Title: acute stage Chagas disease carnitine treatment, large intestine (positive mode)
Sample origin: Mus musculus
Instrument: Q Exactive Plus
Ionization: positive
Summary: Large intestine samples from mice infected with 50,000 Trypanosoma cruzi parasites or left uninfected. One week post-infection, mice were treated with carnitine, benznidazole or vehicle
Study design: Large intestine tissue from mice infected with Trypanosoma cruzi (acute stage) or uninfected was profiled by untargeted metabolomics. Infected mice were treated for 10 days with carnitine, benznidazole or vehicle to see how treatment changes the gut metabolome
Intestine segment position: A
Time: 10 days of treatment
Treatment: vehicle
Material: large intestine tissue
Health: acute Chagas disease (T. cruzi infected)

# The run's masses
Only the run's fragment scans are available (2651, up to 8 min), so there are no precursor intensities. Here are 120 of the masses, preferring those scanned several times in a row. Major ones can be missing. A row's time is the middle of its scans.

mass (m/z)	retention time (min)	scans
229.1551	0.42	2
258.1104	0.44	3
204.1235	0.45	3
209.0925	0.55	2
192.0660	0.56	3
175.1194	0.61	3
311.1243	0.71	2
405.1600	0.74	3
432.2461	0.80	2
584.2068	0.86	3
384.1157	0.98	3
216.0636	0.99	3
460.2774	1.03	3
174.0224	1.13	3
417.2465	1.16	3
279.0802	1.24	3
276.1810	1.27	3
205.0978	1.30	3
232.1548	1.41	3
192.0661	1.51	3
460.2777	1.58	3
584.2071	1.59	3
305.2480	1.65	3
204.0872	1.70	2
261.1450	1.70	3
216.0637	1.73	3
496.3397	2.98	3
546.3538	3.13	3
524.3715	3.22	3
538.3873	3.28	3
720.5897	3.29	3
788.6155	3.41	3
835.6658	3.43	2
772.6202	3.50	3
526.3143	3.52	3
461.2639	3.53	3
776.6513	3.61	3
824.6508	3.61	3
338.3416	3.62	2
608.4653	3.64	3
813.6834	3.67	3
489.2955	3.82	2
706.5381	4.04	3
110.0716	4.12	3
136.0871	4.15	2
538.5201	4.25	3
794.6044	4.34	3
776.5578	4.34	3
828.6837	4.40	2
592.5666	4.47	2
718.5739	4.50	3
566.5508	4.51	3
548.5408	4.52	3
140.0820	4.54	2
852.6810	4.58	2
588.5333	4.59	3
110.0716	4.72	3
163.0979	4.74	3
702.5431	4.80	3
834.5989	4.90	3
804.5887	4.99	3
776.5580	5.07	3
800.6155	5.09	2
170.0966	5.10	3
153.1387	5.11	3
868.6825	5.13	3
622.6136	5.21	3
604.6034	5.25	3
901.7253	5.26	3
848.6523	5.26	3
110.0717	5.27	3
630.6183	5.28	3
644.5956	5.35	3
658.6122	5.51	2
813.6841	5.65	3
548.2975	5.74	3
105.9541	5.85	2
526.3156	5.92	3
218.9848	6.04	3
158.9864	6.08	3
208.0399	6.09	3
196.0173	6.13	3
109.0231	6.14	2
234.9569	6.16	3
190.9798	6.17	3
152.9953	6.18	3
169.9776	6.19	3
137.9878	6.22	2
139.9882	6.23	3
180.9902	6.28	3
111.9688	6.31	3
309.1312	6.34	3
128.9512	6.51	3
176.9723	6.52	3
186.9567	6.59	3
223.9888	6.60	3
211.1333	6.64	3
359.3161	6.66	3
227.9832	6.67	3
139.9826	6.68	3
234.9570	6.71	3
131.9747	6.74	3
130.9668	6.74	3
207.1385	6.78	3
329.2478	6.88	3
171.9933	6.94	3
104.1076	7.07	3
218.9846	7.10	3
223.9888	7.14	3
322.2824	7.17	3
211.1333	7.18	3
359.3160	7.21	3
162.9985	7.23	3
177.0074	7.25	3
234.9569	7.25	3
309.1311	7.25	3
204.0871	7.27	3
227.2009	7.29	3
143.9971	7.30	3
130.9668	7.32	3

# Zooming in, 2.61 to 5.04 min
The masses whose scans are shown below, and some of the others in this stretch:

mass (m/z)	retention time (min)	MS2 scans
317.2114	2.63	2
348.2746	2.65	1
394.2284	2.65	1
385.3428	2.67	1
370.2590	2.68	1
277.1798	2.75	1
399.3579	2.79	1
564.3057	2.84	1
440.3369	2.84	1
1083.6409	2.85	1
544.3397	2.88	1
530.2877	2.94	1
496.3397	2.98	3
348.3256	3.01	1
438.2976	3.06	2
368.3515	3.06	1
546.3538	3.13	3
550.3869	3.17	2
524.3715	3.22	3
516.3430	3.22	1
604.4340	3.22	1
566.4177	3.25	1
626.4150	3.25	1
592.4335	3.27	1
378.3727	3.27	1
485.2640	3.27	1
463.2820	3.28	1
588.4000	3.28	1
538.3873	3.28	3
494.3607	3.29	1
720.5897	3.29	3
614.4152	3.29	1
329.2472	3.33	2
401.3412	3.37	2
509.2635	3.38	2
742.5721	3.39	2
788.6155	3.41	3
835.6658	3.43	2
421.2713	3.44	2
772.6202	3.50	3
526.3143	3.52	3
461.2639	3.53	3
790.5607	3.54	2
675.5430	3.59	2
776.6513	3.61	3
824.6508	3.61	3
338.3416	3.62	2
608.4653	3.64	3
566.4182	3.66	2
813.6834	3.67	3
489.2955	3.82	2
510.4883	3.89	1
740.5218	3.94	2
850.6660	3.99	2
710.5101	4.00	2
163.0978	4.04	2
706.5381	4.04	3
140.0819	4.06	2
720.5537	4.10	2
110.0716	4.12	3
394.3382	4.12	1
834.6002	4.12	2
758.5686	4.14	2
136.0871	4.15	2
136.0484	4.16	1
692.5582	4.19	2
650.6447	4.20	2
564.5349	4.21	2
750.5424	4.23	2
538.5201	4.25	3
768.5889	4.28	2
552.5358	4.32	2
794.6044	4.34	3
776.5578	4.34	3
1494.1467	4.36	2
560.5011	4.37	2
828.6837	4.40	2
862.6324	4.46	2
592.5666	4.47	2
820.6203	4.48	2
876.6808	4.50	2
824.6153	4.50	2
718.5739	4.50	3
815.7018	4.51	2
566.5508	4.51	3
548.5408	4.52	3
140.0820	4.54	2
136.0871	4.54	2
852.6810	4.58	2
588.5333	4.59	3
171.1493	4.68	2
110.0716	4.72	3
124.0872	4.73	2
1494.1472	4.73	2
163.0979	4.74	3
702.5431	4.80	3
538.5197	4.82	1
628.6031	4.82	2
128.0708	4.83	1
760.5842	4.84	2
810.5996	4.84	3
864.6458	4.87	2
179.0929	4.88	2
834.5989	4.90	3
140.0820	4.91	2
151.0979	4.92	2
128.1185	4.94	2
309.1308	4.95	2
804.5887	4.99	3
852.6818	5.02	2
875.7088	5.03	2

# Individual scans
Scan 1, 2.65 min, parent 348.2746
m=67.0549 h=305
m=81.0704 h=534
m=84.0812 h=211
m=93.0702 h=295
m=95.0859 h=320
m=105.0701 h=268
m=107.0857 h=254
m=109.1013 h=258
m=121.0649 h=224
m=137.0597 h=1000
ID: The ion is C18H38NO5+. Estimated probability 0.99. Class: Fatty Acyls.
Peak assignments:
  m/z 67.0549 C5H7+
  m/z 81.0704 C6H9+
  m/z 93.0702 C7H9+
  m/z 95.0859 C7H11+
  m/z 105.0701 C8H9+
  m/z 107.0857 C8H11+
  m/z 109.1013 C8H13+
  m/z 121.0649 C8H9O+
  m/z 137.0597 C8H9O2+

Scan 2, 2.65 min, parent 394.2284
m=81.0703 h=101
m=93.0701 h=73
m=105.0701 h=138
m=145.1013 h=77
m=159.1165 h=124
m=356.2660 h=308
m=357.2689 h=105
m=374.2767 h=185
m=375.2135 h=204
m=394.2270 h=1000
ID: Low-mass fragments fit 159.1165 C12H15+, 145.1013 C11H13+, 105.0701 C8H9+, 93.0701 C7H9+, 81.0703 C6H9+. Formula: undetermined. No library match.

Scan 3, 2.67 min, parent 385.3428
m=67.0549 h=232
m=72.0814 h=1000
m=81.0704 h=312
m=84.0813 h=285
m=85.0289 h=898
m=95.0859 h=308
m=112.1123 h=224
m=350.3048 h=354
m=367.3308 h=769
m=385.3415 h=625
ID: Ion C22H45N2O3+, likely [M+H]+ of C22H44N2O3; structure open. Estimated probability 0.94. Class: Fatty Acyls.
Peak assignments:
  m/z 67.0549 C5H7+
  m/z 72.0814 C4H10N+
  m/z 81.0704 C6H9+
  m/z 84.0813 C5H10N+
  m/z 85.0289 C4H5O2+
  m/z 95.0859 C7H11+
  m/z 112.1123 C7H14N+
  m/z 350.3048 C22H40NO2+ (H2O + NH3 lost)
  m/z 367.3308 C22H43N2O2+ (H2O lost)
  m/z 385.3415 C22H45N2O3+ (precursor)

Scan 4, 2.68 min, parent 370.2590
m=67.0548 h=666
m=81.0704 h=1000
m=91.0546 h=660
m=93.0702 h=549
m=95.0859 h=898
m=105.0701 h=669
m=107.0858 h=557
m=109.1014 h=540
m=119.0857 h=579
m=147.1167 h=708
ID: The ion is C20H36NO5+. Estimated probability 1.00.
Peak assignments:
  m/z 67.0548 C5H7+
  m/z 81.0704 C6H9+
  m/z 91.0546 C7H7+
  m/z 93.0702 C7H9+
  m/z 95.0859 C7H11+
  m/z 105.0701 C8H9+
  m/z 107.0858 C8H11+
  m/z 109.1014 C8H13+
  m/z 119.0857 C9H11+
  m/z 147.1167 C11H15+

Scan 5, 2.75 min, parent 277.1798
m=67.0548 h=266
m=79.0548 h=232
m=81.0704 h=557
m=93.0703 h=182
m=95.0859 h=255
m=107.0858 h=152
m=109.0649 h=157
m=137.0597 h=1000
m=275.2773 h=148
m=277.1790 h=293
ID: The ion is C17H25O3+. Estimated probability 1.00.
Peak assignments:
  m/z 67.0548 C5H7+
  m/z 79.0548 C6H7+
  m/z 81.0704 C6H9+
  m/z 93.0703 C7H9+
  m/z 95.0859 C7H11+
  m/z 107.0858 C8H11+
  m/z 109.0649 C7H9O+
  m/z 137.0597 C8H9O2+
  m/z 277.1790 C17H25O3+ (precursor)

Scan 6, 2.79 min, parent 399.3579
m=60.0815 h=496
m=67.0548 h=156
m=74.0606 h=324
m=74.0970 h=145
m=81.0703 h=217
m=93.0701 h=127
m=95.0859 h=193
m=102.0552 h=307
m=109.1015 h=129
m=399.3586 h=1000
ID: Tentative formulas, best first: C23H47N2O3+, score 0.70. Top candidate: [M+H]+ of C23H46N2O3. If C23H47N2O3+: fragments: 109.1015 C8H13+, 102.0552 C4H8NO2+, 95.0859 C7H11+, 93.0701 C7H9+, 81.0703 C6H9+, 74.0970 C4H12N+, 74.0606 C3H8NO+, 67.0548 C5H7+, 60.0815 C3H10N+. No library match.

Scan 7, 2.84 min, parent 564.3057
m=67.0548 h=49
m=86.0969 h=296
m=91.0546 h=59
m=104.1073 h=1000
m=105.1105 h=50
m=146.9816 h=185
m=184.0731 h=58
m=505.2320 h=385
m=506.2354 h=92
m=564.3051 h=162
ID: A weak lead: LPC 20:5, C28H48NO7P, [M+Na]+. Estimated probability 0.50.
Peak assignments:
  m/z 67.0548 C5H7+
  m/z 86.0969 C5H12N+
  m/z 91.0546 C7H7+
  m/z 104.1073 C5H14NO+
  m/z 146.9816 C2H5NaO4P+
  m/z 505.2320 C25H39NaO7P+ (C3H9N lost)
  m/z 564.3051 C28H48NNaO7P+ (precursor)

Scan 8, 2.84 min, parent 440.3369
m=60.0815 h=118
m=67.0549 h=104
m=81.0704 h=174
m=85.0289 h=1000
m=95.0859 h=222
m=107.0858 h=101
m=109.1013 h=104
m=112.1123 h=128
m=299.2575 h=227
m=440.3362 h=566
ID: Fragments are those of a acylcarnitine. Mass fits CAR 18:2;O, C25H45NO5, as [M+H]+. Only the carbons, unsaturation and extra oxygens of the chain are known.
Peak assignments:
  m/z 60.0815 C3H10N+
  m/z 67.0549 C5H7+
  m/z 81.0704 C6H9+
  m/z 85.0289 C4H5O2+
  m/z 95.0859 C7H11+
  m/z 107.0858 C8H11+
  m/z 109.1013 C8H13+
  m/z 112.1123 C7H14N+
  m/z 299.2575 C18H35O3+
  m/z 440.3362 C25H46NO5+ (precursor)

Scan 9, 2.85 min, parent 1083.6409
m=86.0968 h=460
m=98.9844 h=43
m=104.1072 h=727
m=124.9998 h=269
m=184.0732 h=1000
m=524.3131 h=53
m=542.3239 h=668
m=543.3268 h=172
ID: Appears at about the same time as scan 7, and together they fit one molecule, C28H48NO7P, as [M+Na]+ there and [2M+H]+ here. That would make the ion C56H97N2O14P2+.
Peak assignments:
  m/z 86.0968 C5H12N+
  m/z 98.9844 H4O4P+
  m/z 104.1072 C5H14NO+
  m/z 124.9998 C2H6O4P+
  m/z 184.0732 C5H15NO4P+

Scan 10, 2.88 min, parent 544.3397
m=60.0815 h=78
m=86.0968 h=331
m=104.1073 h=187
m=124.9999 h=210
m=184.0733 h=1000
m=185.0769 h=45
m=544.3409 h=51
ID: The ion is C26H52NNaO7P+. Estimated probability 0.91. Class: Glycerophospholipids. This ion alone may not settle the call.
Peak assignments:
  m/z 60.0815 C3H10N+
  m/z 86.0968 C5H12N+
  m/z 104.1073 C5H14NO+
  m/z 544.3409 C26H52NNaO7P+ (precursor)

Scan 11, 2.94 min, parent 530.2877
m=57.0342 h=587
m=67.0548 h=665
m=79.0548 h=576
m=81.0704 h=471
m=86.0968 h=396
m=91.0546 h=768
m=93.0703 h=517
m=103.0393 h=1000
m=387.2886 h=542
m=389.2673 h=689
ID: The ion is C26H45NO8P+. Estimated probability 0.92. Class: Glycerophospholipids.
Peak assignments:
  m/z 57.0342 C3H5O+
  m/z 67.0548 C5H7+
  m/z 79.0548 C6H7+
  m/z 81.0704 C6H9+
  m/z 86.0968 C5H12N+
  m/z 91.0546 C7H7+
  m/z 93.0703 C7H9+
  m/z 103.0393 C4H7O3+
  m/z 387.2886 C25H39O3+
  m/z 389.2673 C24H37O4+

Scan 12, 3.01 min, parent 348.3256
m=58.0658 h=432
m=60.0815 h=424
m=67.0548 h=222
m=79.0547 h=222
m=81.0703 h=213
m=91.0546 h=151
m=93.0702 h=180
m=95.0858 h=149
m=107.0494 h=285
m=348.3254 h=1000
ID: The ion is best explained as C23H42NO+.
Peak assignments:
  m/z 58.0658 C3H8N+
  m/z 60.0815 C3H10N+
  m/z 67.0548 C5H7+
  m/z 79.0547 C6H7+
  m/z 81.0703 C6H9+
  m/z 91.0546 C7H7+
  m/z 93.0702 C7H9+
  m/z 95.0858 C7H11+
  m/z 107.0494 C7H7O+
  m/z 348.3254 C23H42NO+ (precursor)

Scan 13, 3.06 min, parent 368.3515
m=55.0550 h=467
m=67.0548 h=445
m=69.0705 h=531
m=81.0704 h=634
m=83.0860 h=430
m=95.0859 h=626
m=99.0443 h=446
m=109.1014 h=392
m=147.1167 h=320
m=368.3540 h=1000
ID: Best ion formula, uncertain: C23H46NO2+. Estimated probability 0.56.
Peak assignments:
  m/z 55.0550 C4H7+
  m/z 67.0548 C5H7+
  m/z 69.0705 C5H9+
  m/z 81.0704 C6H9+
  m/z 83.0860 C6H11+
  m/z 95.0859 C7H11+
  m/z 99.0443 C5H7O2+
  m/z 109.1014 C8H13+
  m/z 147.1167 C11H15+
  m/z 368.3540 C23H46NO2+ (precursor)

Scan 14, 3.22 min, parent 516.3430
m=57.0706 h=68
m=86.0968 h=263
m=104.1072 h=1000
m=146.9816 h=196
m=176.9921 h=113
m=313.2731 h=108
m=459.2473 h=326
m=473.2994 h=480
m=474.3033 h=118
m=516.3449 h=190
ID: Probably LPC O-17:1, C25H52NO6P, as [M+Na]+. Estimated probability 0.86.
Peak assignments:
  m/z 57.0706 C4H9+
  m/z 86.0968 C5H12N+
  m/z 104.1072 C5H14NO+
  m/z 146.9816 C2H5NaO4P+
  m/z 176.9921 C3H7NaO5P+
  m/z 313.2731 C19H37O3+
  m/z 473.2994 C23H47NaO6P+ (C2H5N lost)
  m/z 516.3449 C25H52NNaO6P+ (precursor)

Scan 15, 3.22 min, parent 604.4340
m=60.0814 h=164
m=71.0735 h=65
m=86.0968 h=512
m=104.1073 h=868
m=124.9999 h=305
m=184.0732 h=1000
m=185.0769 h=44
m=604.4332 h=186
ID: Lipid: LPC 24:2 (C32H62NO7P, [M+H]+). The chain is known only by its carbons and double bonds.
Peak assignments:
  m/z 60.0814 C3H10N+
  m/z 86.0968 C5H12N+
  m/z 104.1073 C5H14NO+
  m/z 124.9999 C2H6O4P+
  m/z 184.0732 C5H15NO4P+
  m/z 604.4332 C32H63NO7P+ (precursor)

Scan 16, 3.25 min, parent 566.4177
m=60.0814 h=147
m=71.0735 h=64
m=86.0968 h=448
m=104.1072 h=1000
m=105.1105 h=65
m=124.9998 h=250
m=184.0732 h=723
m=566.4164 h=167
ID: Probably LPC 21:0, C29H60NO7P, as [M+H]+. Estimated probability 0.89.
Peak assignments:
  m/z 60.0814 C3H10N+
  m/z 86.0968 C5H12N+
  m/z 104.1072 C5H14NO+
  m/z 124.9998 C2H6O4P+
  m/z 184.0732 C5H15NO4P+
  m/z 566.4164 C29H61NO7P+ (precursor)

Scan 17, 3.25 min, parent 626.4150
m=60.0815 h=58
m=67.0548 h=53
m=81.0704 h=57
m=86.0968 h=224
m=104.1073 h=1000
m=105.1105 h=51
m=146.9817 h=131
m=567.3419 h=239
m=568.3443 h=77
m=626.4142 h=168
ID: Elutes with scan 15, and together they fit one molecule, C32H62NO7P, as [M+H]+ there and [M+Na]+ here. A weak lead: LPC 24:2, C32H62NO7P, [M+Na]+. Estimated probability 0.54.
Peak assignments:
  m/z 60.0815 C3H10N+
  m/z 67.0548 C5H7+
  m/z 81.0704 C6H9+
  m/z 86.0968 C5H12N+
  m/z 104.1073 C5H14NO+
  m/z 146.9817 C2H5NaO4P+
  m/z 567.3419 C29H53NaO7P+ (C3H9N lost)
  m/z 626.4142 C32H62NNaO7P+ (precursor)

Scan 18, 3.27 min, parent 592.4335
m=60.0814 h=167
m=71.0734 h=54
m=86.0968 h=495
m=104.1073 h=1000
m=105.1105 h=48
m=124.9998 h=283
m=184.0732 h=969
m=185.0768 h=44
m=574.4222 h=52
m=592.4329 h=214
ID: lysophosphatidylcholine; LPC 23:1; C31H62NO7P; [M+H]+.
Peak assignments:
  m/z 60.0814 C3H10N+
  m/z 86.0968 C5H12N+
  m/z 104.1073 C5H14NO+
  m/z 124.9998 C2H6O4P+
  m/z 184.0732 C5H15NO4P+
  m/z 574.4222 C31H61NO6P+ (H2O lost)
  m/z 592.4329 C31H63NO7P+ (precursor)

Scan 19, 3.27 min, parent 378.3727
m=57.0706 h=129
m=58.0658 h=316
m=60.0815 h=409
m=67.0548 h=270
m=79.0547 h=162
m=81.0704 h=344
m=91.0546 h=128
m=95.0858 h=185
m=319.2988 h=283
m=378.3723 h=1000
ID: Best ion formula, uncertain: C25H48NO+. Estimated probability 0.67.
Peak assignments:
  m/z 57.0706 C4H9+
  m/z 58.0658 C3H8N+
  m/z 60.0815 C3H10N+
  m/z 67.0548 C5H7+
  m/z 79.0547 C6H7+
  m/z 81.0704 C6H9+
  m/z 91.0546 C7H7+
  m/z 95.0858 C7H11+
  m/z 319.2988 C22H39O+ (C3H9N lost)
  m/z 378.3723 C25H48NO+ (precursor)

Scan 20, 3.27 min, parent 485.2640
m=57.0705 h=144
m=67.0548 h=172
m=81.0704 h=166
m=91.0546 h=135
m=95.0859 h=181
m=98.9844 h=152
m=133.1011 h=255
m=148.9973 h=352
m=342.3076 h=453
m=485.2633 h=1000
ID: Ion C23H43NaO7P+, likely [M+Na]+ of C23H43O7P; structure open. This scan alone may not settle the call. Estimated probability 0.71.
Possible structures for C23H43O7P [M+Na]+ (probability):
  CCCCCC=CCC=CCCCCCCCC(=O)OCC(O)COP(=O)(O)OCC (0.32)
  none of these (0.68)
Peak assignments:
  m/z 57.0705 C4H9+
  m/z 67.0548 C5H7+
  m/z 81.0704 C6H9+
  m/z 91.0546 C7H7+
  m/z 95.0859 C7H11+
  m/z 133.1011 C10H13+
  m/z 148.9973 C2H7NaO4P+
  m/z 485.2633 C23H43NaO7P+ (precursor)

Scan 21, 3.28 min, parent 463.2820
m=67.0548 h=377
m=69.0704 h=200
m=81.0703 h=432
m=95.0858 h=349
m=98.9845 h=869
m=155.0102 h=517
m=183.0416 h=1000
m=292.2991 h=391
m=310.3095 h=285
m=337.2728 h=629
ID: Appears at about the same time as scan 20, and together they fit one molecule, C23H43O7P, as [M+Na]+ there and [M+H]+ here. Without that clue: Low-mass fragments fit 95.0858 C7H11+, 81.0703 C6H9+, 69.0704 C5H9+, 67.0548 C5H7+. Formula: undetermined. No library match.

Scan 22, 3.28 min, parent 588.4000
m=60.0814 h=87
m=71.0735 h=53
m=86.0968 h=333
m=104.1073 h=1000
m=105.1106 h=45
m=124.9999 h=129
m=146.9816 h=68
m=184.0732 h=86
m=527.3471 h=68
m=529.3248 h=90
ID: Elutes with scan 16, and the two masses fit one molecule, C29H60NO7P, as [M+H]+ there and [M+Na]+ here. A weak lead: LPC 21:0, C29H60NO7P, [M+Na]+. Estimated probability 0.67.
Peak assignments:
  m/z 60.0814 C3H10N+
  m/z 86.0968 C5H12N+
  m/z 104.1073 C5H14NO+
  m/z 146.9816 C2H5NaO4P+
  m/z 527.3471 C27H53NaO6P+ (C2H7NO lost)
  m/z 529.3248 C26H51NaO7P+ (C3H9N lost)

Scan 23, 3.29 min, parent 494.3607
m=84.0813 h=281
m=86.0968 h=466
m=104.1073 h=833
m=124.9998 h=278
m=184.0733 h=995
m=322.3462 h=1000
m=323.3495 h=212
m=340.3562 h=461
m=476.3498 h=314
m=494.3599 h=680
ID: Elutes with scan 14, and the two masses fit one molecule, C25H52NO6P, as [M+Na]+ there and [M+H]+ here. A weak lead: LPC O-17:1, C25H52NO6P, [M+H]+. Estimated probability 0.53.
Peak assignments:
  m/z 84.0813 C5H10N+
  m/z 86.0968 C5H12N+
  m/z 104.1073 C5H14NO+
  m/z 124.9998 C2H6O4P+
  m/z 184.0733 C5H15NO4P+
  m/z 322.3462 C22H44N+
  m/z 476.3498 C25H51NO5P+ (H2O lost)
  m/z 494.3599 C25H53NO6P+ (precursor)

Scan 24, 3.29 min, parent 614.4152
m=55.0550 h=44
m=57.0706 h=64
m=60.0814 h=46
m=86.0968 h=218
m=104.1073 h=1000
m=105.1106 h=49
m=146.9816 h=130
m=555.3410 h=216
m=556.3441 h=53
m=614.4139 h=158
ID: Comes out with scan 18, and together they fit one molecule, C31H62NO7P, as [M+H]+ there and [M+Na]+ here. A weak lead: LPC 23:1, C31H62NO7P, [M+Na]+. Estimated probability 0.52.
Peak assignments:
  m/z 55.0550 C4H7+
  m/z 57.0706 C4H9+
  m/z 60.0814 C3H10N+
  m/z 86.0968 C5H12N+
  m/z 104.1073 C5H14NO+
  m/z 146.9816 C2H5NaO4P+
  m/z 555.3410 C28H53NaO7P+ (C3H9N lost)
  m/z 614.4139 C31H62NNaO7P+ (precursor)

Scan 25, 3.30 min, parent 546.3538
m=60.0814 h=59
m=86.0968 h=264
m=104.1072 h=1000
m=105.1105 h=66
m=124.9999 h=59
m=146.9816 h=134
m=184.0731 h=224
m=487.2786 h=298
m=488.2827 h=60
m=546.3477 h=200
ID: Ion C26H54NNaO7P+, likely [M+Na]+ of C26H54NO7P; structure open. Estimated probability 0.97. Class: Glycerophospholipids.
Peak assignments:
  m/z 60.0814 C3H10N+
  m/z 86.0968 C5H12N+
  m/z 104.1072 C5H14NO+
  m/z 146.9816 C2H5NaO4P+
  m/z 487.2786 C23H45NaO7P+ (C3H9N lost)

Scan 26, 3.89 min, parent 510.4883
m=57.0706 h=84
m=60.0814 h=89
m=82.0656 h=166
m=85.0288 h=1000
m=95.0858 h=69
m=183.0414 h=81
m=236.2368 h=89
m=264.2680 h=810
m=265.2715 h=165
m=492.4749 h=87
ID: Ion C32H64NO3+, likely [M+H]+ of C32H63NO3; structure open. Estimated probability 0.98. Class: Sphingolipids.
Peak assignments:
  m/z 57.0706 C4H9+
  m/z 60.0814 C3H10N+
  m/z 82.0656 C5H8N+
  m/z 85.0288 C4H5O2+
  m/z 95.0858 C7H11+
  m/z 236.2368 C16H30N+
  m/z 264.2680 C18H34N+

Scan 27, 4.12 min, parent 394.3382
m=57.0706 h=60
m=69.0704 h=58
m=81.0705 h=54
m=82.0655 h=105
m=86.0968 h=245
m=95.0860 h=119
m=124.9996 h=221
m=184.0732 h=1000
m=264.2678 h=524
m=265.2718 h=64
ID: Low-mass fragments fit 95.0860 C7H11+, 86.0968 C5H12N+, 82.0655 C5H8N+, 81.0705 C6H9+, 69.0704 C5H9+, 57.0706 C4H9+. Formula: undetermined. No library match.

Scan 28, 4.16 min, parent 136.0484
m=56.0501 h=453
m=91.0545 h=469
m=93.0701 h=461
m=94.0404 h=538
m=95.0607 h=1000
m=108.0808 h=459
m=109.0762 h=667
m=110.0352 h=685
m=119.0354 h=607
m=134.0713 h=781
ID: Low-mass fragments fit 56.0501 C3H6N+. Formula: undetermined. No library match.

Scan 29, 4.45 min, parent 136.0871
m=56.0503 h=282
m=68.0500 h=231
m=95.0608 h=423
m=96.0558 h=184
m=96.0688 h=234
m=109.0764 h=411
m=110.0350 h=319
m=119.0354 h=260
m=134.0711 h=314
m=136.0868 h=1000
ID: The ion is C7H10N3+. Estimated probability 0.95.
Peak assignments:
  m/z 56.0503 C3H6N+ (C4H4N2 lost)
  m/z 68.0500 C4H6N+ (C3H4N2 lost)
  m/z 95.0608 C5H7N2+ (C2H3N lost)
  m/z 96.0558 C4H6N3+ (C3H4 lost)
  m/z 109.0764 C6H9N2+ (HCN lost)
  m/z 136.0868 C7H10N3+ (precursor)

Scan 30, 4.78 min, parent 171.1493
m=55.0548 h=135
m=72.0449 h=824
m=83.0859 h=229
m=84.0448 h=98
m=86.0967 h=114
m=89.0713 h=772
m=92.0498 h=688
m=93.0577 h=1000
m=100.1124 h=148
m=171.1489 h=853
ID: Ion C9H19N2O+, likely [M+H]+ of C9H18N2O; structure open. Estimated probability 0.90.
Possible structures for C9H18N2O [M+H]+ (probability):
  3-Cyclohexyl-1,1-dimethylurea, CN(C)C(=O)NC1CCCCC1 (0.32)
  none of these (0.68)
Peak assignments:
  m/z 55.0548 C4H7+
  m/z 72.0449 C3H6NO+ (C6H13N lost)
  m/z 83.0859 C6H11+ (C3H8N2O lost)
  m/z 84.0448 C4H6NO+ (C5H13N lost)
  m/z 86.0967 C5H12N+ (C4H7NO lost)
  m/z 89.0713 C3H9N2O+ (C6H10 lost)
  m/z 92.0498 C6H6N+
  m/z 93.0577 C6H7N+•
  m/z 100.1124 C6H14N+ (C3H5NO lost)
  m/z 171.1489 C9H19N2O+ (precursor)

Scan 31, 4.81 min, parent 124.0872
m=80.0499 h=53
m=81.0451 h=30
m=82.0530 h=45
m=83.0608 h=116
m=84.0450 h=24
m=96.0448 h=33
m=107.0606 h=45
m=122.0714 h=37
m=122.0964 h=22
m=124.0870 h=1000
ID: The ion is C6H10N3+. Estimated probability 1.00. Class: Diazines.
Peak assignments:
  m/z 80.0499 C5H6N+ (CH4N2 lost)
  m/z 81.0451 C4H5N2+ (C2H5N lost)
  m/z 83.0608 C4H7N2+ (C2H3N lost)
  m/z 107.0606 C6H7N2+ (NH3 lost)
  m/z 124.0870 C6H10N3+ (precursor)

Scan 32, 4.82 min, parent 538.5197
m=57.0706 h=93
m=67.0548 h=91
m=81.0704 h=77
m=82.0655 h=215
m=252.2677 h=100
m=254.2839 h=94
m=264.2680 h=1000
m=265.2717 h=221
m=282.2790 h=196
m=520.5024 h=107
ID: ceramide; Cer 18:1;O2/16:0; C34H67NO3; [M+H]+. Double-bond positions are not determined.
Peak assignments:
  m/z 57.0706 C4H9+
  m/z 67.0548 C5H7+
  m/z 81.0704 C6H9+
  m/z 82.0655 C5H8N+
  m/z 252.2677 C17H34N+
  m/z 254.2839 C17H36N+
  m/z 264.2680 C18H34N+
  m/z 282.2790 C18H36NO+

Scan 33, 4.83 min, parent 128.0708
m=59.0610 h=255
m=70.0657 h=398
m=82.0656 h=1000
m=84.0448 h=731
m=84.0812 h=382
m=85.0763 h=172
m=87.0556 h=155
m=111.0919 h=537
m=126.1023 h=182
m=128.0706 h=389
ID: The ion is C6H10NO2+. Estimated probability 0.98.
Peak assignments:
  m/z 70.0657 C4H8N+ (C2H2O2 lost)
  m/z 82.0656 C5H8N+ (CH2O2 lost)
  m/z 84.0448 C4H6NO+ (C2H4O lost)
  m/z 84.0812 C5H10N+ (CO2 lost)
  m/z 128.0706 C6H10NO2+ (precursor)

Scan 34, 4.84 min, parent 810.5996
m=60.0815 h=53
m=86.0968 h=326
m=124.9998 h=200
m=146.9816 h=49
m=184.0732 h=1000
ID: Ion C46H85NO8P+, likely [M+H]+ of C46H84NO8P; structure open. Estimated probability 0.94. Class: Glycerophospholipids.
Peak assignments:
  m/z 60.0815 C3H10N+
  m/z 86.0968 C5H12N+
  m/z 124.9998 C2H6O4P+
  m/z 184.0732 C5H15NO4P+

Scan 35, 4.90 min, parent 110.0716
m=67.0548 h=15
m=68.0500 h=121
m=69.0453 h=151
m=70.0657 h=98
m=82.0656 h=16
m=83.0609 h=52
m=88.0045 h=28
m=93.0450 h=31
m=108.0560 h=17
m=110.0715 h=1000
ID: The ion is C5H8N3+. Estimated probability 1.00.
Peak assignments:
  m/z 68.0500 C4H6N+ (CH2N2 lost)
  m/z 69.0453 C3H5N2+ (C2H3N lost)
  m/z 70.0657 C4H8N+ (CN2 lost)
  m/z 83.0609 C4H7N2+ (HCN lost)
  m/z 93.0450 C5H5N2+ (NH3 lost)
  m/z 110.0715 C5H8N3+ (precursor)

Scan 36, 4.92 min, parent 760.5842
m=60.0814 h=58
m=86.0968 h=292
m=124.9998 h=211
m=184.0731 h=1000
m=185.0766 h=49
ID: Lipid: PC 34:1 (C42H82NO8P, [M+H]+).
Peak assignments:
  m/z 60.0814 C3H10N+
  m/z 86.0968 C5H12N+
  m/z 124.9998 C2H6O4P+
  m/z 184.0731 C5H15NO4P+

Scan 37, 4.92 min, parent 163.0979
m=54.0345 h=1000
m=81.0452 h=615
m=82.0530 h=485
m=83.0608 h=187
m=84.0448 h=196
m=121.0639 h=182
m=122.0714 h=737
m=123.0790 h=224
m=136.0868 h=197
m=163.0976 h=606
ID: The ion is C8H11N4+. Estimated probability 1.00.
Peak assignments:
  m/z 54.0345 C3H4N+
  m/z 81.0452 C4H5N2+ (C4H6N2 lost)
  m/z 83.0608 C4H7N2+ (C4H4N2 lost)
  m/z 121.0639 C6H7N3+•
  m/z 122.0714 C6H8N3+ (C2H3N lost)
  m/z 123.0790 C6H9N3+•
  m/z 136.0868 C7H10N3+ (HCN lost)
  m/z 163.0976 C8H11N4+ (precursor)

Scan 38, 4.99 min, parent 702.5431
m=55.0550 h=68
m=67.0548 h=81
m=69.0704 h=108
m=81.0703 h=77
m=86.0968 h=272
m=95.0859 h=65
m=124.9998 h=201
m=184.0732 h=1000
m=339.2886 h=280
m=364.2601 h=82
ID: The ion is C39H77NO7P+. Estimated probability 0.97. Class: Glycerophospholipids.
Peak assignments:
  m/z 55.0550 C4H7+
  m/z 67.0548 C5H7+
  m/z 69.0704 C5H9+
  m/z 81.0703 C6H9+
  m/z 86.0968 C5H12N+
  m/z 95.0859 C7H11+
  m/z 124.9998 C2H6O4P+
  m/z 184.0732 C5H15NO4P+
  m/z 339.2886 C21H39O3+
  m/z 364.2601 C18H39NO4P+

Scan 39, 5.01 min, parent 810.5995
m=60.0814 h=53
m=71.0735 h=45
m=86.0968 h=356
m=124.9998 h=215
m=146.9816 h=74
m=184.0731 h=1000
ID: Ion C46H85NO8P+, likely [M+H]+ of C46H84NO8P; structure open. Estimated probability 0.94. Class: Glycerophospholipids.
Peak assignments:
  m/z 60.0814 C3H10N+
  m/z 86.0968 C5H12N+
  m/z 124.9998 C2H6O4P+
  m/z 184.0731 C5H15NO4P+

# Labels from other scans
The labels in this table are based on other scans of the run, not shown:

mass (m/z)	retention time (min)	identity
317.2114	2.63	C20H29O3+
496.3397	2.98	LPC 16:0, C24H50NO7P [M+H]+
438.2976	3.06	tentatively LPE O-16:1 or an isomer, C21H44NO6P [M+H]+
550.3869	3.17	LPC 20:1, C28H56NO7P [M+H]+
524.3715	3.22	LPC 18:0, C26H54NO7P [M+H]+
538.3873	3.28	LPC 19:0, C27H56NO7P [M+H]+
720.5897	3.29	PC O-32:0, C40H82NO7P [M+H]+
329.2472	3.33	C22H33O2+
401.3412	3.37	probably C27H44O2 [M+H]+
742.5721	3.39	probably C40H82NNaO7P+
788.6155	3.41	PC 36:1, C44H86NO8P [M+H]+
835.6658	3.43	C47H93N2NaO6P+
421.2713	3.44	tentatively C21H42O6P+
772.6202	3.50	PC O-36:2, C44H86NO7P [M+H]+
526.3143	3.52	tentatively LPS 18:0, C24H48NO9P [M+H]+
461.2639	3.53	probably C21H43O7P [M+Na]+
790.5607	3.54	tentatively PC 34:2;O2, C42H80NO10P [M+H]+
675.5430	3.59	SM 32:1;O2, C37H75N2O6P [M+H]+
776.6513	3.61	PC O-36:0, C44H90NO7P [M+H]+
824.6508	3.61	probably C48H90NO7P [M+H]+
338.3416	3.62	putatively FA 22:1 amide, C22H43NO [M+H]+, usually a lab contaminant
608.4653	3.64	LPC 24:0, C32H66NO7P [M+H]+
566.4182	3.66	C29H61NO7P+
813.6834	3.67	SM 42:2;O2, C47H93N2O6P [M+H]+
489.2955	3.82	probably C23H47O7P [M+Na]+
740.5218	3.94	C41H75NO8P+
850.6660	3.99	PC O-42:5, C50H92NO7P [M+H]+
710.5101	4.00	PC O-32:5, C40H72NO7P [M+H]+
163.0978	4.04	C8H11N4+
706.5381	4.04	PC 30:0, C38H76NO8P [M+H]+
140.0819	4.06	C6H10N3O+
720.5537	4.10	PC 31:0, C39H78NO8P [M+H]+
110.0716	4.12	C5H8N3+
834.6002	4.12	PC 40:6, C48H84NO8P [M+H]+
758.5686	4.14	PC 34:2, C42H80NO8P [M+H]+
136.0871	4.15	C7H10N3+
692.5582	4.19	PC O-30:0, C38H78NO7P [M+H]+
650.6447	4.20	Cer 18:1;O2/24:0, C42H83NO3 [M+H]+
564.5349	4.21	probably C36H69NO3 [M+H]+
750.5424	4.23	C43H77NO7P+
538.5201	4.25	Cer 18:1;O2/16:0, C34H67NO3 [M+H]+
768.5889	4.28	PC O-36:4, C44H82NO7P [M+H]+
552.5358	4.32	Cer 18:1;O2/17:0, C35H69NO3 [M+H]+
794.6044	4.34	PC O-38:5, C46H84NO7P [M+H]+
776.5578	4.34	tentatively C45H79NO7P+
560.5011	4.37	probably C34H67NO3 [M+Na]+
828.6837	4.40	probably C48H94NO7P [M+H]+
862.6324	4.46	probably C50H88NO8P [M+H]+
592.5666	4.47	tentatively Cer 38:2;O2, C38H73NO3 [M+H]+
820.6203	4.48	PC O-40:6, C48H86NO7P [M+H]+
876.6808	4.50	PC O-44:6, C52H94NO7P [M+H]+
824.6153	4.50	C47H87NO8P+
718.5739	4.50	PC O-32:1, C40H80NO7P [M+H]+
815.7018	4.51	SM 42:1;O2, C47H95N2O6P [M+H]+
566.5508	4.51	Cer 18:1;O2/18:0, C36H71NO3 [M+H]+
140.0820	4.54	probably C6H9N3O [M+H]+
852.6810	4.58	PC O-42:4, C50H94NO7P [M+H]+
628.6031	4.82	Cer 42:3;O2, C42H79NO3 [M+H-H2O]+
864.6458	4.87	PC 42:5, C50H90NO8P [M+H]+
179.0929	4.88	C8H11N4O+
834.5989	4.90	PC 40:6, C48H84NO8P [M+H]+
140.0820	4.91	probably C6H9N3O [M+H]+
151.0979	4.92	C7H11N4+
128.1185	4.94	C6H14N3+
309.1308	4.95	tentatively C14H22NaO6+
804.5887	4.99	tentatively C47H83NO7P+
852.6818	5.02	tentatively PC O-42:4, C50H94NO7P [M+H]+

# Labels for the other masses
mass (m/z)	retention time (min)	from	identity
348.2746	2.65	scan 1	C18H38NO5+
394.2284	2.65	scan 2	no label
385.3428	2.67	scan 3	probably C22H44N2O3 [M+H]+
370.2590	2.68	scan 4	C20H36NO5+
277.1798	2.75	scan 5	C17H25O3+
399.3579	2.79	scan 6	no label
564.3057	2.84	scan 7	tentatively LPC 20:5, C28H48NO7P [M+Na]+
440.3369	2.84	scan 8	CAR 18:2;O, C25H45NO5 [M+H]+
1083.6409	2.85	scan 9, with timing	probably [2M+H]+ of the molecule that gives 564.3057 (tentatively LPC 20:5)
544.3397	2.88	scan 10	probably C26H52NNaO7P+
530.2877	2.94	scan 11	C26H45NO8P+
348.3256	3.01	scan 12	C23H42NO+
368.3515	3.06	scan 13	tentatively C23H46NO2+
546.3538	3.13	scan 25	probably C26H54NO7P [M+Na]+
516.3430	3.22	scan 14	likely LPC O-17:1, C25H52NO6P [M+Na]+
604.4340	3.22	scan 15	LPC 24:2, C32H62NO7P [M+H]+
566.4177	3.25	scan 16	likely LPC 21:0, C29H60NO7P [M+H]+
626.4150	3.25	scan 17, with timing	probably [M+Na]+ of the molecule that gives 604.4340 (LPC 24:2)
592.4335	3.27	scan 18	LPC 23:1, C31H62NO7P [M+H]+
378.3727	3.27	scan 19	tentatively C25H48NO+
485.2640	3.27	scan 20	probably C23H43O7P [M+Na]+
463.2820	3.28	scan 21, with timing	probably [M+H]+ of the molecule that gives 485.2640 (C23H43O7P)
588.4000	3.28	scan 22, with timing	probably [M+Na]+ of the molecule that gives 566.4177 (likely LPC 21:0)
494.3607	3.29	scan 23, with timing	probably [M+H]+ of the molecule that gives 516.3430 (likely LPC O-17:1)
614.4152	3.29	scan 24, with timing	probably [M+Na]+ of the molecule that gives 592.4335 (LPC 23:1)
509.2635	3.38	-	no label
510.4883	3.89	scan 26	probably C32H63NO3 [M+H]+
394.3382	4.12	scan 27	no label
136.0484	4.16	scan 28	no label
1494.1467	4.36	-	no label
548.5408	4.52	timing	probably [M+H-H2O]+ of the molecule that gives 566.5508 (Cer 18:1;O2/18:0)
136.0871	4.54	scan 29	C7H10N3+
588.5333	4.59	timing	probably [M+Na]+ of the molecule that gives 566.5508 (Cer 18:1;O2/18:0)
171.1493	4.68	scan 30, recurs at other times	probably C9H18N2O [M+H]+ (perhaps background, or a peak's tail)
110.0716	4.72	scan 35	C5H8N3+
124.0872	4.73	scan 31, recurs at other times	C6H10N3+ (perhaps background, or a peak's tail)
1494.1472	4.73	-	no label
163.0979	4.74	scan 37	C8H11N4+
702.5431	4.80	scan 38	C39H77NO7P+
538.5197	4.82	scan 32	Cer 18:1;O2/16:0, C34H67NO3 [M+H]+
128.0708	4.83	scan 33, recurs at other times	C6H10NO2+ (perhaps background, or a peak's tail)
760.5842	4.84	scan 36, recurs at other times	PC 34:1, C42H82NO8P [M+H]+ (perhaps background, or a peak's tail)
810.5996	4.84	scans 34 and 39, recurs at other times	probably C46H84NO8P [M+H]+ (perhaps background, or a peak's tail)
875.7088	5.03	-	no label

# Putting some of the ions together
- At 2.84 min, 2 masses probably come from one molecule, tentatively LPC 20:5 (C28H48NO7P): 564.3057 [M+Na]+ and 1083.6409 [2M+H]+.
- At 3.22 min, 2 masses probably come from one molecule, likely LPC O-17:1 (C25H52NO6P): 516.3430 [M+Na]+ and 494.3607 [M+H]+.
- At 3.22 min, 2 masses probably come from one molecule, LPC 24:2 (C32H62NO7P): 604.4340 [M+H]+ and 626.4150 [M+Na]+.
- At 3.25 min, 2 masses probably come from one molecule, likely LPC 21:0 (C29H60NO7P): 566.4177 [M+H]+ and 588.4000 [M+Na]+.
- At 3.27 min, 2 masses probably come from one molecule, LPC 23:1 (C31H62NO7P): 592.4335 [M+H]+ and 614.4152 [M+Na]+.
- At 3.27 min, 2 masses probably come from one molecule, C23H43O7P: 485.2640 [M+Na]+ and 463.2820 [M+H]+.
- At 4.51 min, 3 masses probably come from one molecule, Cer 18:1;O2/18:0 (C36H71NO3): 566.5508 [M+H]+, 588.5333 [M+Na]+ and 548.5408 [M+H-H2O]+.